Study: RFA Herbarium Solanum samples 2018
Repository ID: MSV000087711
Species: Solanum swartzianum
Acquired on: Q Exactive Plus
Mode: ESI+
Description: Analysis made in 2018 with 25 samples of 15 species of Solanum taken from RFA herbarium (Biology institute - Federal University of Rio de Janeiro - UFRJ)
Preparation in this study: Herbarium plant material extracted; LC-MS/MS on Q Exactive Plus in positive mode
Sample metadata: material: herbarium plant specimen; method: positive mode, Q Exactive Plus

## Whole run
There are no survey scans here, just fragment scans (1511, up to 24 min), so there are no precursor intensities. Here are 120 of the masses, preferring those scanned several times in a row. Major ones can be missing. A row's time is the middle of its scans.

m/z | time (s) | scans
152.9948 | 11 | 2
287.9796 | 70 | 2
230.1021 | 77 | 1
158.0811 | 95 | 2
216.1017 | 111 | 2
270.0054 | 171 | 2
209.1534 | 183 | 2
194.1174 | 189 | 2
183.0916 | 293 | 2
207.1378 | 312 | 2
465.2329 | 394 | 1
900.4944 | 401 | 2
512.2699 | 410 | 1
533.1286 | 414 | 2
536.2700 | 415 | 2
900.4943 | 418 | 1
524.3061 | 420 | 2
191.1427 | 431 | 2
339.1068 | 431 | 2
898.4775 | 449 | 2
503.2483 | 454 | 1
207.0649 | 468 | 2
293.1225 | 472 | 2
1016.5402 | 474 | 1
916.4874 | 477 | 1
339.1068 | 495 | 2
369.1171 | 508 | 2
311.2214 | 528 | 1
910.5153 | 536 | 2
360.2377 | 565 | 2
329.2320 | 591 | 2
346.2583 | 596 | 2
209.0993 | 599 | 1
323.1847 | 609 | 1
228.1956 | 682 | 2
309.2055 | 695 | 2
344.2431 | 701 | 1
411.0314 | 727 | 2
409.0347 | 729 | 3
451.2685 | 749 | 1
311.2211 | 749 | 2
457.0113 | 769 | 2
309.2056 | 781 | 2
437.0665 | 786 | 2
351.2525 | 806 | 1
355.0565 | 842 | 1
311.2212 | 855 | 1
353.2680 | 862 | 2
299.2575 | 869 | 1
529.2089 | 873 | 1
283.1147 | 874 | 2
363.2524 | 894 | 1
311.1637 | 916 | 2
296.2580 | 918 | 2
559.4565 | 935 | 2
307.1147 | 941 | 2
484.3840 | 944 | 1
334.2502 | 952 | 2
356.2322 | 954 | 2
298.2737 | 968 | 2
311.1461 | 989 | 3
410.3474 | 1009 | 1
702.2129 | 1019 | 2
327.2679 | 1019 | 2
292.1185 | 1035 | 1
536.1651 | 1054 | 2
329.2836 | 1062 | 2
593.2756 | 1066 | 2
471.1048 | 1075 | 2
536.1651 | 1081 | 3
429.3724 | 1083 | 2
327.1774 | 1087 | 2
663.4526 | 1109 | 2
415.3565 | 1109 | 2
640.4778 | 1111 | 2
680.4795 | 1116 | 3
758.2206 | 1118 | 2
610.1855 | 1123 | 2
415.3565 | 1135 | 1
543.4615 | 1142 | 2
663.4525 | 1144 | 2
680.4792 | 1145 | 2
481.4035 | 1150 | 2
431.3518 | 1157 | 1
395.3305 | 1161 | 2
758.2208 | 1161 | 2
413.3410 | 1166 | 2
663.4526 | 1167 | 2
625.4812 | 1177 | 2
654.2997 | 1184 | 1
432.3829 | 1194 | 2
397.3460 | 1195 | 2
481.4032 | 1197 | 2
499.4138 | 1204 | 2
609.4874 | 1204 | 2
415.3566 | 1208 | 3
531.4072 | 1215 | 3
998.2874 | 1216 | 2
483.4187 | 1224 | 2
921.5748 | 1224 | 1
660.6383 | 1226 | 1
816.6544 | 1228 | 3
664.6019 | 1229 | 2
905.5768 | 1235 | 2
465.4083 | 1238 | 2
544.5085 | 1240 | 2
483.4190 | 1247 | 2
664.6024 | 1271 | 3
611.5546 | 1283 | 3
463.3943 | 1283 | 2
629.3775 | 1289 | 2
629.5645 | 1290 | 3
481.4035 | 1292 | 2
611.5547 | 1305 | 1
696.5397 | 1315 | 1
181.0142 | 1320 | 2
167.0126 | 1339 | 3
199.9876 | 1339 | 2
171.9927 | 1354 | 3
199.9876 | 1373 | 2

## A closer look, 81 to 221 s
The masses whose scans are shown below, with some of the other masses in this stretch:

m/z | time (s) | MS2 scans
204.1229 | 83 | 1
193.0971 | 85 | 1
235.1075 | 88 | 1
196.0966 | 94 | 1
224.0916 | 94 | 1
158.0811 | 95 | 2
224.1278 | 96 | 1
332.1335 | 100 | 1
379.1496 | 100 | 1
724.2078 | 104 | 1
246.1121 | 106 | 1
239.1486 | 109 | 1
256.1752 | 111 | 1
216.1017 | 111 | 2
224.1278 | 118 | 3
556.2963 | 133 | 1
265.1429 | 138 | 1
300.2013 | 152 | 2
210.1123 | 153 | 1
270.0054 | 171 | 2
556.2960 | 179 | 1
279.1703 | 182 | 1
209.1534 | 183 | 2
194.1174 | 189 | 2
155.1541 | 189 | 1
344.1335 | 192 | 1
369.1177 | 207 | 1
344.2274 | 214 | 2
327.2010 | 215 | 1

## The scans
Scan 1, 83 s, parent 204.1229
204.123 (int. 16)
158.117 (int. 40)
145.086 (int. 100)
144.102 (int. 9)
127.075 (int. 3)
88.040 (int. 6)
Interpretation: Ion formula C9H18NO4+; adduct and structure open. Likely class: Carboxylic acids and derivatives.
Peaks:
- 88.040 C3H6NO2+
- 144.102 C7H14NO2+
- 145.086 C7H13O3+
- 158.117 C8H16NO2+
- 204.123 precursor

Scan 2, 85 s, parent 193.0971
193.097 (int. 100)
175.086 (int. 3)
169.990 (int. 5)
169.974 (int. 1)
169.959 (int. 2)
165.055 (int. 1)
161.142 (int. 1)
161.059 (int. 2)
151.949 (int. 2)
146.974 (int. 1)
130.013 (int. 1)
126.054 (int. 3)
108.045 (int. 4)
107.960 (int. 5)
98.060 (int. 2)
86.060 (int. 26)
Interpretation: Best ion formula, uncertain: C10H13N2O2+.
Peaks:
- 86.060 C4H8NO+
- 98.060 C5H8NO+
- 108.045 C6H6NO+
- 126.054 C6H8NO2+
- 175.086 C10H11N2O+
- 193.097 precursor

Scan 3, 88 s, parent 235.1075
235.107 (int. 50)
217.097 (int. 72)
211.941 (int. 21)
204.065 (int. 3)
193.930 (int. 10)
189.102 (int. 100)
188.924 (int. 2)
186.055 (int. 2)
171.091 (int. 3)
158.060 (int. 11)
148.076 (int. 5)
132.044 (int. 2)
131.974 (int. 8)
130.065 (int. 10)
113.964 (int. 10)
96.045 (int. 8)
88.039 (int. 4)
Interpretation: C12H15N2O3+; most likely C12H14N2O3 as [M+H]+. No structure assigned.
Chance of each structure for C12H14N2O3 [M+H]+:
- 0.18 CN1C(C(=O)O)CC2(O)c3ccccc3NC12
- 0.05 CNC(CC1C(=O)Nc2ccccc21)C(=O)O (in silico)
- 0.77 other
Peaks:
- 96.045 C5H6NO+
- 130.065 C9H8N+
- 148.076 C9H10NO+
- 158.060 C10H8NO+
- 189.102 C11H13N2O+
- 217.097 C12H13N2O2+
- 235.107 precursor

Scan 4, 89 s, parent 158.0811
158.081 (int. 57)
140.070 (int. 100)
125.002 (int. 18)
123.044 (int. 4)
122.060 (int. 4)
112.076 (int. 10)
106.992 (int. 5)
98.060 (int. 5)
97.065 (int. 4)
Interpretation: Ion formula C7H12NO3+; adduct and structure open.
Chance of each structure for C7H11NO3 [M+H]+:
- 0.28 3-(5-oxopyrrolidin-2-yl)propanoic acid, O=C(O)CCC1CCC(=O)N1
- 0.04 2-methyl-6-oxopiperidine-3-carboxylic acid, CC1NC(=O)CCC1C(=O)O
- 0.68 other
Peaks:
- 98.060 C5H8NO+
- 112.076 C6H10NO+
- 122.060 C7H8NO+
- 140.070 C7H10NO2+
- 158.081 precursor

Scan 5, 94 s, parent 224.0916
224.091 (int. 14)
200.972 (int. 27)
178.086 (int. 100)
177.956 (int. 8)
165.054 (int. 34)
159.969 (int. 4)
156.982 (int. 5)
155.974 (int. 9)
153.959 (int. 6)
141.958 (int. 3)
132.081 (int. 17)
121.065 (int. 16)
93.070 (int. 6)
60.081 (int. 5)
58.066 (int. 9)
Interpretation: C11H14NO4+; most likely C11H13NO4 as [M+H]+. No structure assigned.
Peaks:
- 58.066 C3H8N+
- 60.081 C3H10N+
- 93.070 C7H9+
- 121.065 C8H9O+
- 132.081 C9H10N+
- 165.054 C9H9O3+
- 178.086 C10H12NO2+
- 224.091 precursor

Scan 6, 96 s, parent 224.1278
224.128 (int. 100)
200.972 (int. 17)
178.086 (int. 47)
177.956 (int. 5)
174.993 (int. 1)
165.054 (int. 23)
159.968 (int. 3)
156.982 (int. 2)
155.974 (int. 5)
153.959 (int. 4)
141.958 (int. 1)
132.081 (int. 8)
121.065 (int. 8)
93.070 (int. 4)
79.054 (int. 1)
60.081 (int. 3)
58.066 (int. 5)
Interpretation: Ion formula C12H18NO3+; adduct and structure open.
Peaks:
- 58.066 C3H8N+
- 60.081 C3H10N+
- 93.070 C7H9+
- 121.065 C8H9O+
- 132.081 C9H10N+
- 165.054 C9H9O3+
- 178.086 C10H12NO2+
- 224.128 precursor

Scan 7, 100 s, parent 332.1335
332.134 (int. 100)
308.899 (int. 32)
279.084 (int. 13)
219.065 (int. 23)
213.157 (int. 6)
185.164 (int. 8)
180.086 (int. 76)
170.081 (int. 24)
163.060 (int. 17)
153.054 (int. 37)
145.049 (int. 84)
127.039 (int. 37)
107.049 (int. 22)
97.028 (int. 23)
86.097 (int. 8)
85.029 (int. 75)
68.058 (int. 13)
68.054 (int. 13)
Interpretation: Ion formula C14H22NO8+; adduct and structure open.
Peaks:
- 85.029 C4H5O2+
- 97.028 C5H5O2+
- 107.049 C7H7O+
- 127.039 C6H7O3+
- 145.049 C6H9O4+
- 153.054 C8H9O3+
- 163.060 C6H11O5+
- 170.081 C8H12NO3+
- 180.086 C6H14NO5+
- 219.065 C12H11O4+
- 332.134 precursor

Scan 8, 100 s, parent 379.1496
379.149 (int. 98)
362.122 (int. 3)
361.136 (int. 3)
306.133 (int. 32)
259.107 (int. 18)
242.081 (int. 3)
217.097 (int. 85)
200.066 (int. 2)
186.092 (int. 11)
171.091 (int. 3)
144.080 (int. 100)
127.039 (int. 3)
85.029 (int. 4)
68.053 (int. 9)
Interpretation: C18H23N2O7+; most likely C18H22N2O7 as [M+H]+. No structure assigned.
Chance of each structure for C18H22N2O7 [M+H]+:
- 0.20 O=C(O)C1Cc2c(n(C3OC(CO)C(O)C(O)C3O)c3ccccc23)CN1 (in silico)
- 0.80 other
Peaks:
- 85.029 C4H5O2+
- 144.080 C10H10N+
- 186.092 C12H12NO+
- 217.097 C12H13N2O2+
- 259.107 C14H15N2O3+
- 306.133 C16H20NO5+
- 379.149 precursor

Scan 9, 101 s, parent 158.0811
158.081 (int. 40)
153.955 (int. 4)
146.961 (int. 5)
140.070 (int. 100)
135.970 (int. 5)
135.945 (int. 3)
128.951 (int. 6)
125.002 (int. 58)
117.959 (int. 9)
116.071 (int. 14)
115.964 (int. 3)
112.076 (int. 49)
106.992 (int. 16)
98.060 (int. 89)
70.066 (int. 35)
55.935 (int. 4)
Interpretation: C7H12NO3+; most likely C7H11NO3 as [M+H]+. No structure assigned.
Peaks:
- 70.066 C4H8N+
- 98.060 C5H8NO+
- 112.076 C6H10NO+
- 116.071 C5H10NO2+
- 140.070 C7H10NO2+
- 158.081 precursor

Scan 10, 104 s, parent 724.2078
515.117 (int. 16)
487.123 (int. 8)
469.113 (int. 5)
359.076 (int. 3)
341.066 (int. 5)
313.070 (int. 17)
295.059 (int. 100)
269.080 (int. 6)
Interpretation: C32H38NO18+; most likely C32H34O18 as [M+NH4]+. No structure assigned.
Chance of each structure for C32H34O18 [M+NH4]+:
- 0.28 O=C(OC1CC(O)(C(=O)O)CC(O)C1O)C1=Cc2cc(O)c(O)cc2C(c2ccc(O)c(O)c2)C1C(=O)OC1CC(O)(C(=O)O)CC(O)C1O
- 0.06 O=C(C=Cc1cc(O)c2c(c1)C(C(=O)OC1CC(O)(C(=O)O)CC(O)C1O)C(c1ccc(O)c(O)c1)O2)OC1CC(O)(C(=O)O)CC(O)C1O
- 0.04 O=C(C=Cc1ccc(O)c2c1C(C(=O)OC1CC(O)(C(=O)O)CC(O)C1O)C(c1ccc(O)c(O)c1)O2)OC1CC(O)(C(=O)O)CC(O)C1O
- 0.04 O=C(C=Cc1cc(O)c2c(c1)C(c1ccc(O)c(O)c1)C(C(=O)OC1CC(O)(C(=O)O)CC(O)C1O)O2)OC1CC(O)(C(=O)O)CC(O)C1O
- 0.58 other
Peaks:
- 269.080 C16H13O4+
- 295.059 C17H11O5+
- 313.070 C17H13O6+
- 341.066 C18H13O7+
- 469.113 C24H21O10+
- 487.123 C24H23O11+
- 515.117 C25H23O12+

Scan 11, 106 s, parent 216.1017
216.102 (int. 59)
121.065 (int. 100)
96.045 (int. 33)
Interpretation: C13H14NO2+; most likely C13H13NO2 as [M+H]+. No structure assigned.
Peaks:
- 96.045 C5H6NO+
- 121.065 C8H9O+
- 216.102 precursor

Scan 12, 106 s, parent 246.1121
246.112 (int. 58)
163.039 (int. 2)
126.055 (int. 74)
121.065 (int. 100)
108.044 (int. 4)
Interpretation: Best ion formula, uncertain: C14H16NO3+.
Peaks:
- 108.044 C6H6NO+
- 121.065 C8H9O+
- 126.055 C6H8NO2+
- 246.112 precursor

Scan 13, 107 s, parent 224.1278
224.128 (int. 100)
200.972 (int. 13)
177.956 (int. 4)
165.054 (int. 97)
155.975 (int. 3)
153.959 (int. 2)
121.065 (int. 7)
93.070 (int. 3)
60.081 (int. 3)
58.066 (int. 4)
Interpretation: Ion formula C12H18NO3+; adduct and structure open.
Chance of each structure for C12H18NO3 [M]+:
- 0.10 4-Hydroxybenzoylcholine, C[N+](C)(C)CCOC(=O)c1ccc(O)cc1
- 0.90 other
Peaks:
- 58.066 C3H8N+
- 121.065 C8H9O+
- 165.054 C9H9O3+
- 224.128 precursor

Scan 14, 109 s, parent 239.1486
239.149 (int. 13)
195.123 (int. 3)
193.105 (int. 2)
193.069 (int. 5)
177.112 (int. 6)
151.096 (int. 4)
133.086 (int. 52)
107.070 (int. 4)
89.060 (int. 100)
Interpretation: Ion formula C10H23O6+; adduct and structure open.
Peaks:
- 89.060 C4H9O2+
- 133.086 C6H13O3+
- 151.096 C6H15O4+
- 177.112 C8H17O4+
- 239.149 precursor

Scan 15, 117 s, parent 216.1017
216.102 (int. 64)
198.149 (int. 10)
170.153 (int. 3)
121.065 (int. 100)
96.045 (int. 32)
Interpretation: C13H14NO2+; most likely C13H13NO2 as [M+H]+. No structure assigned.
Peaks:
- 96.045 C5H6NO+
- 121.065 C8H9O+
- 216.102 precursor

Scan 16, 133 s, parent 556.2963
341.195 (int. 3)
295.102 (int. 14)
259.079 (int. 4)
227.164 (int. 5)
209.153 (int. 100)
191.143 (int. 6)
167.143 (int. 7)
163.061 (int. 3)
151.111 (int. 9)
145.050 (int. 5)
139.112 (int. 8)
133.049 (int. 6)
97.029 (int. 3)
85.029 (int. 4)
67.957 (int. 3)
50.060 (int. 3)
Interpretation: Best ion formula, uncertain: C24H46NO13+.
Peaks:
- 85.029 C4H5O2+
- 133.049 C5H9O4+
- 139.112 C9H15O+
- 145.050 C6H9O4+
- 151.111 C10H15O+
- 167.143 C11H19O+
- 191.143 C13H19O+
- 209.153 C13H21O2+
- 227.164 C13H23O3+
- 295.102 C11H19O9+

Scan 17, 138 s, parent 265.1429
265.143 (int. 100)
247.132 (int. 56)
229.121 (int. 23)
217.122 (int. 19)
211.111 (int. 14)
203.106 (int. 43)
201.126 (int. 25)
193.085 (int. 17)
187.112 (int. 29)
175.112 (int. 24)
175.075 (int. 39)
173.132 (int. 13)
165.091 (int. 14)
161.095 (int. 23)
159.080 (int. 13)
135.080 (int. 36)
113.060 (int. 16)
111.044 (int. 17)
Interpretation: C15H21O4+; most likely C15H20O4 as [M+H]+. No structure assigned.
Peaks:
- 111.044 C6H7O2+
- 113.060 C6H9O2+
- 135.080 C9H11O+
- 159.080 C11H11O+
- 161.095 C11H13O+
- 165.091 C10H13O2+
- 173.132 C13H17+
- 175.075 C11H11O2+
- 175.112 C12H15O+
- 187.112 C13H15O+
- 193.085 C11H13O3+
- 201.126 C14H17O+
- 203.106 C13H15O2+
- 211.111 C15H15O+
- 217.122 C14H17O2+
- 229.121 C15H17O2+
- 247.132 C15H19O3+
- 265.143 precursor

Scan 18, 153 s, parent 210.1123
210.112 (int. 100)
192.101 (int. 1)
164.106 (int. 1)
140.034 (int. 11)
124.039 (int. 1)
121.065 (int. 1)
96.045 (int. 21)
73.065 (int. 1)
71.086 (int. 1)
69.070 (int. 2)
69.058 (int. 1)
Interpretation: Ion formula C11H16NO3+; adduct and structure open.
Peaks:
- 69.070 C5H9+
- 73.065 C4H9O+
- 96.045 C5H6NO+
- 140.034 C6H6NO3+
- 210.112 precursor

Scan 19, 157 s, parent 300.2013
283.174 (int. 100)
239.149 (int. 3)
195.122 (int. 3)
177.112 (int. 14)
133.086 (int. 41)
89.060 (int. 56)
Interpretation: Best structure, with high confidence: Hexaethylene glycol, OCCOCCOCCOCCOCCOCCO (C12H26O7, [M+NH4]+).
Chance of each structure for C12H26O7 [M+NH4]+:
- 0.94 Hexaethylene glycol, OCCOCCOCCOCCOCCOCCO
- 0.06 other
Peaks:
- 89.060 C4H9O2+ from *CCOCCO
- 133.086 C6H13O3+ from *CCOCCOCCO
- 283.174 C12H27O7+

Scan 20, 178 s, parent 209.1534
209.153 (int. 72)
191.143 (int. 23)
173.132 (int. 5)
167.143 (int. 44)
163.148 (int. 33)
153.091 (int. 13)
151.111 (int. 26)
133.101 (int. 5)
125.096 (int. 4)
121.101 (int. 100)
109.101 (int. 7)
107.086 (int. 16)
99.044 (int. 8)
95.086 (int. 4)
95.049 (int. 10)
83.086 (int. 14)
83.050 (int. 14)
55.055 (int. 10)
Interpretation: Ion formula C13H21O2+; adduct and structure open.
Peaks:
- 55.055 C4H7+
- 83.050 C5H7O+
- 83.086 C6H11+
- 95.049 C6H7O+
- 95.086 C7H11+
- 99.044 C5H7O2+
- 107.086 C8H11+
- 109.101 C8H13+
- 121.101 C9H13+
- 125.096 C8H13O+
- 133.101 C10H13+
- 151.111 C10H15O+
- 153.091 C9H13O2+
- 163.148 C12H19+
- 167.143 C11H19O+
- 173.132 C13H17+
- 191.143 C13H19O+
- 209.153 precursor

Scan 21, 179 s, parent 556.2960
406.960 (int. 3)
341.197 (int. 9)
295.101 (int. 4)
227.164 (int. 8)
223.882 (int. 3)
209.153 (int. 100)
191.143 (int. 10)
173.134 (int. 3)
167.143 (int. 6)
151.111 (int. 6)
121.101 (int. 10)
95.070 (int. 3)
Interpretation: C24H46NO13+; most likely C24H42O13 as [M+NH4]+. No structure assigned.
Peaks:
- 121.101 C9H13+
- 151.111 C10H15O+
- 167.143 C11H19O+
- 191.143 C13H19O+
- 209.153 C13H21O2+
- 227.164 C13H23O3+

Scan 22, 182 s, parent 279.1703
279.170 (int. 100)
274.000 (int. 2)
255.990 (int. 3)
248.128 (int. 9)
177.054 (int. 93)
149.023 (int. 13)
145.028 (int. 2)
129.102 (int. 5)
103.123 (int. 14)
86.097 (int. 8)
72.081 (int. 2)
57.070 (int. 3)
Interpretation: C15H23N2O3+; most likely C15H22N2O3 as [M+H]+. No structure assigned.
Chance of each structure for C15H22N2O3 [M+H]+:
- 0.26 Feruloylcadaverine, COc1cc(C=CC(=O)NCCCCCN)ccc1O
- 0.10 CNCCCCNC(=O)C=Cc1ccc(O)c(OC)c1 (in silico)
- 0.64 other
Peaks:
- 86.097 C5H12N+
- 103.123 C5H15N2+
- 129.102 C6H13N2O+
- 149.023 C8H5O3+
- 177.054 C10H9O3+
- 248.128 C14H18NO3+
- 279.170 precursor

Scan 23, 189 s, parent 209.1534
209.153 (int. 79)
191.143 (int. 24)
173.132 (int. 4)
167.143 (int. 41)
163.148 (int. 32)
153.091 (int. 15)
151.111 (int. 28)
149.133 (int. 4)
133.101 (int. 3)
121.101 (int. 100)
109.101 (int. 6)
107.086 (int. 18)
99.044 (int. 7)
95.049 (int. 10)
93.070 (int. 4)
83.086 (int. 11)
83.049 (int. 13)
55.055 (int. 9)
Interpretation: Ion formula C13H21O2+; adduct and structure open.
Peaks:
- 55.055 C4H7+
- 83.049 C5H7O+
- 83.086 C6H11+
- 95.049 C6H7O+
- 99.044 C5H7O2+
- 107.086 C8H11+
- 109.101 C8H13+
- 121.101 C9H13+
- 149.133 C11H17+
- 151.111 C10H15O+
- 153.091 C9H13O2+
- 163.148 C12H19+
- 167.143 C11H19O+
- 191.143 C13H19O+
- 209.153 precursor

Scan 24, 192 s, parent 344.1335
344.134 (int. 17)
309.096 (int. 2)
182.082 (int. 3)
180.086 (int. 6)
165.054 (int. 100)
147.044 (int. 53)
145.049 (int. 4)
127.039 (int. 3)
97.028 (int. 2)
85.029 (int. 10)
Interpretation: C15H22NO8+; most likely C15H18O8 as [M+NH4]+. No structure assigned.
Peaks:
- 85.029 C4H5O2+
- 145.049 C6H9O4+
- 147.044 C9H7O2+
- 165.054 C9H9O3+
- 180.086 C6H14NO5+
- 344.134 precursor

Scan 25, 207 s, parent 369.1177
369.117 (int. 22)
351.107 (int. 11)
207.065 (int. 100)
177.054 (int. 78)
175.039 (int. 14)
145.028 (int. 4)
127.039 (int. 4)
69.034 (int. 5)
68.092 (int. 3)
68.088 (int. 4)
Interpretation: Best ion formula, uncertain: C17H21O9+.
Chance of each structure for C17H22O10 [M+H-H2O]+:
- 0.13 Sinapoylhexoside, COc1cc(C=CC(=O)OC2OC(CO)C(O)C(O)C2O)cc(OC)c1O
- 0.11 COc1cc(C=CC(=O)OCC(O)C(O)C(O)C(O)C=O)cc(OC)c1O
- 0.09 sinapoyl glucose, COc1cc(C=CC(=O)C(=O)C(O)C(O)C(O)C(O)CO)cc(OC)c1O
- 0.67 other
Peaks:
- 69.034 C4H5O+
- 127.039 C6H7O3+
- 145.028 C9H5O2+
- 175.039 C10H7O3+
- 177.054 C10H9O3+
- 207.065 C11H11O4+
- 351.107 C17H19O8+
- 369.117 precursor

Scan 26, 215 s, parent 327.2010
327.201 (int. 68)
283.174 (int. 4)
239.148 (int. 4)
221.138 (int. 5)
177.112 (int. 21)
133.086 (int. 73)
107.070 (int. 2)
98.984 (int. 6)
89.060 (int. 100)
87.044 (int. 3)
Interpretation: Best structure, with high confidence: heptaethylene glycol, OCCOCCOCCOCCOCCOCCOCCO (C14H30O8, [M+H]+). Likely class: Organooxygen compounds.
Chance of each structure for C14H30O8 [M+H]+:
- 0.98 heptaethylene glycol, OCCOCCOCCOCCOCCOCCOCCO
- 0.02 other
Peaks:
- 89.060 C4H9O2+ from *CCOCCO
- 133.086 C6H13O3+ from *CCOCCOCCO
- 177.112 C8H17O4+ from *CCOCCOCCOCCO
- 221.138 C10H21O5+ from *CCOCCOCCOCCOCCO
- 327.201 precursor

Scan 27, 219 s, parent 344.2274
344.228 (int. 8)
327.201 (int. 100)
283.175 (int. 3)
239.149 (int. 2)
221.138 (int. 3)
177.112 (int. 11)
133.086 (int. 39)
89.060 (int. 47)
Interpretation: Best structure, with high confidence: heptaethylene glycol, OCCOCCOCCOCCOCCOCCOCCO (C14H30O8, [M+NH4]+).
Chance of each structure for C14H30O8 [M+NH4]+:
- 0.94 heptaethylene glycol, OCCOCCOCCOCCOCCOCCOCCO
- 0.06 other
Peaks:
- 89.060 C4H9O2+ from *CCOCCO
- 133.086 C6H13O3+ from *CCOCCOCCO
- 177.112 C8H17O4+ from *CCOCCOCCOCCO
- 327.201 C14H31O8+
- 344.228 precursor

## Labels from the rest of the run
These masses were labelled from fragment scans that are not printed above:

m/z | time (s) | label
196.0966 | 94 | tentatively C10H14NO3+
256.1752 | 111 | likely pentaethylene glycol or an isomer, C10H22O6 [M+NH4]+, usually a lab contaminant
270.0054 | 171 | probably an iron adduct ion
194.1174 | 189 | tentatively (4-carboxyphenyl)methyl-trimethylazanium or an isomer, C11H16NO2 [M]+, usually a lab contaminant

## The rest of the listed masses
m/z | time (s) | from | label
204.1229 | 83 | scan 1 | C9H18NO4+
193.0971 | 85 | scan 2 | tentatively C10H13N2O2+
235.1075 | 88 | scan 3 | probably C12H14N2O3 [M+H]+
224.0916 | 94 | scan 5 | probably C11H13NO4 [M+H]+
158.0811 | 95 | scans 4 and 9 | probably C7H11NO3 [M+H]+
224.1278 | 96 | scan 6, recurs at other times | C12H18NO3+ (perhaps background, or a peak's tail)
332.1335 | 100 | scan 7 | C14H22NO8+
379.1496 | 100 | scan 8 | probably C18H22N2O7 [M+H]+
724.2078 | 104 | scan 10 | probably C32H34O18 [M+NH4]+
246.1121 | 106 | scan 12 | tentatively C14H16NO3+
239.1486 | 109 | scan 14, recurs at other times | C10H23O6+ (perhaps background, or a peak's tail)
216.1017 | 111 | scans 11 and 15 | probably C13H13NO2 [M+H]+
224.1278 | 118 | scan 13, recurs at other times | C12H18NO3+ (perhaps background, or a peak's tail)
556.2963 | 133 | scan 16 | tentatively C24H46NO13+
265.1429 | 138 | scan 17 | probably C15H20O4 [M+H]+
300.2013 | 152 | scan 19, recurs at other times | Hexaethylene glycol, C12H26O7 [M+NH4]+, usually a lab contaminant (perhaps background, or a peak's tail)
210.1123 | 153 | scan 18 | C11H16NO3+
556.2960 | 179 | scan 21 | probably C24H42O13 [M+NH4]+
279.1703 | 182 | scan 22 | probably C15H22N2O3 [M+H]+
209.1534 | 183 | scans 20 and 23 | C13H21O2+
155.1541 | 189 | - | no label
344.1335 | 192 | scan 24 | probably C15H18O8 [M+NH4]+
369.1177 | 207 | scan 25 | tentatively C17H21O9+
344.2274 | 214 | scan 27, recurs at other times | heptaethylene glycol, C14H30O8 [M+NH4]+, usually a lab contaminant (perhaps background, or a peak's tail)
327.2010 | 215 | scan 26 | heptaethylene glycol, C14H30O8 [M+H]+, usually a lab contaminant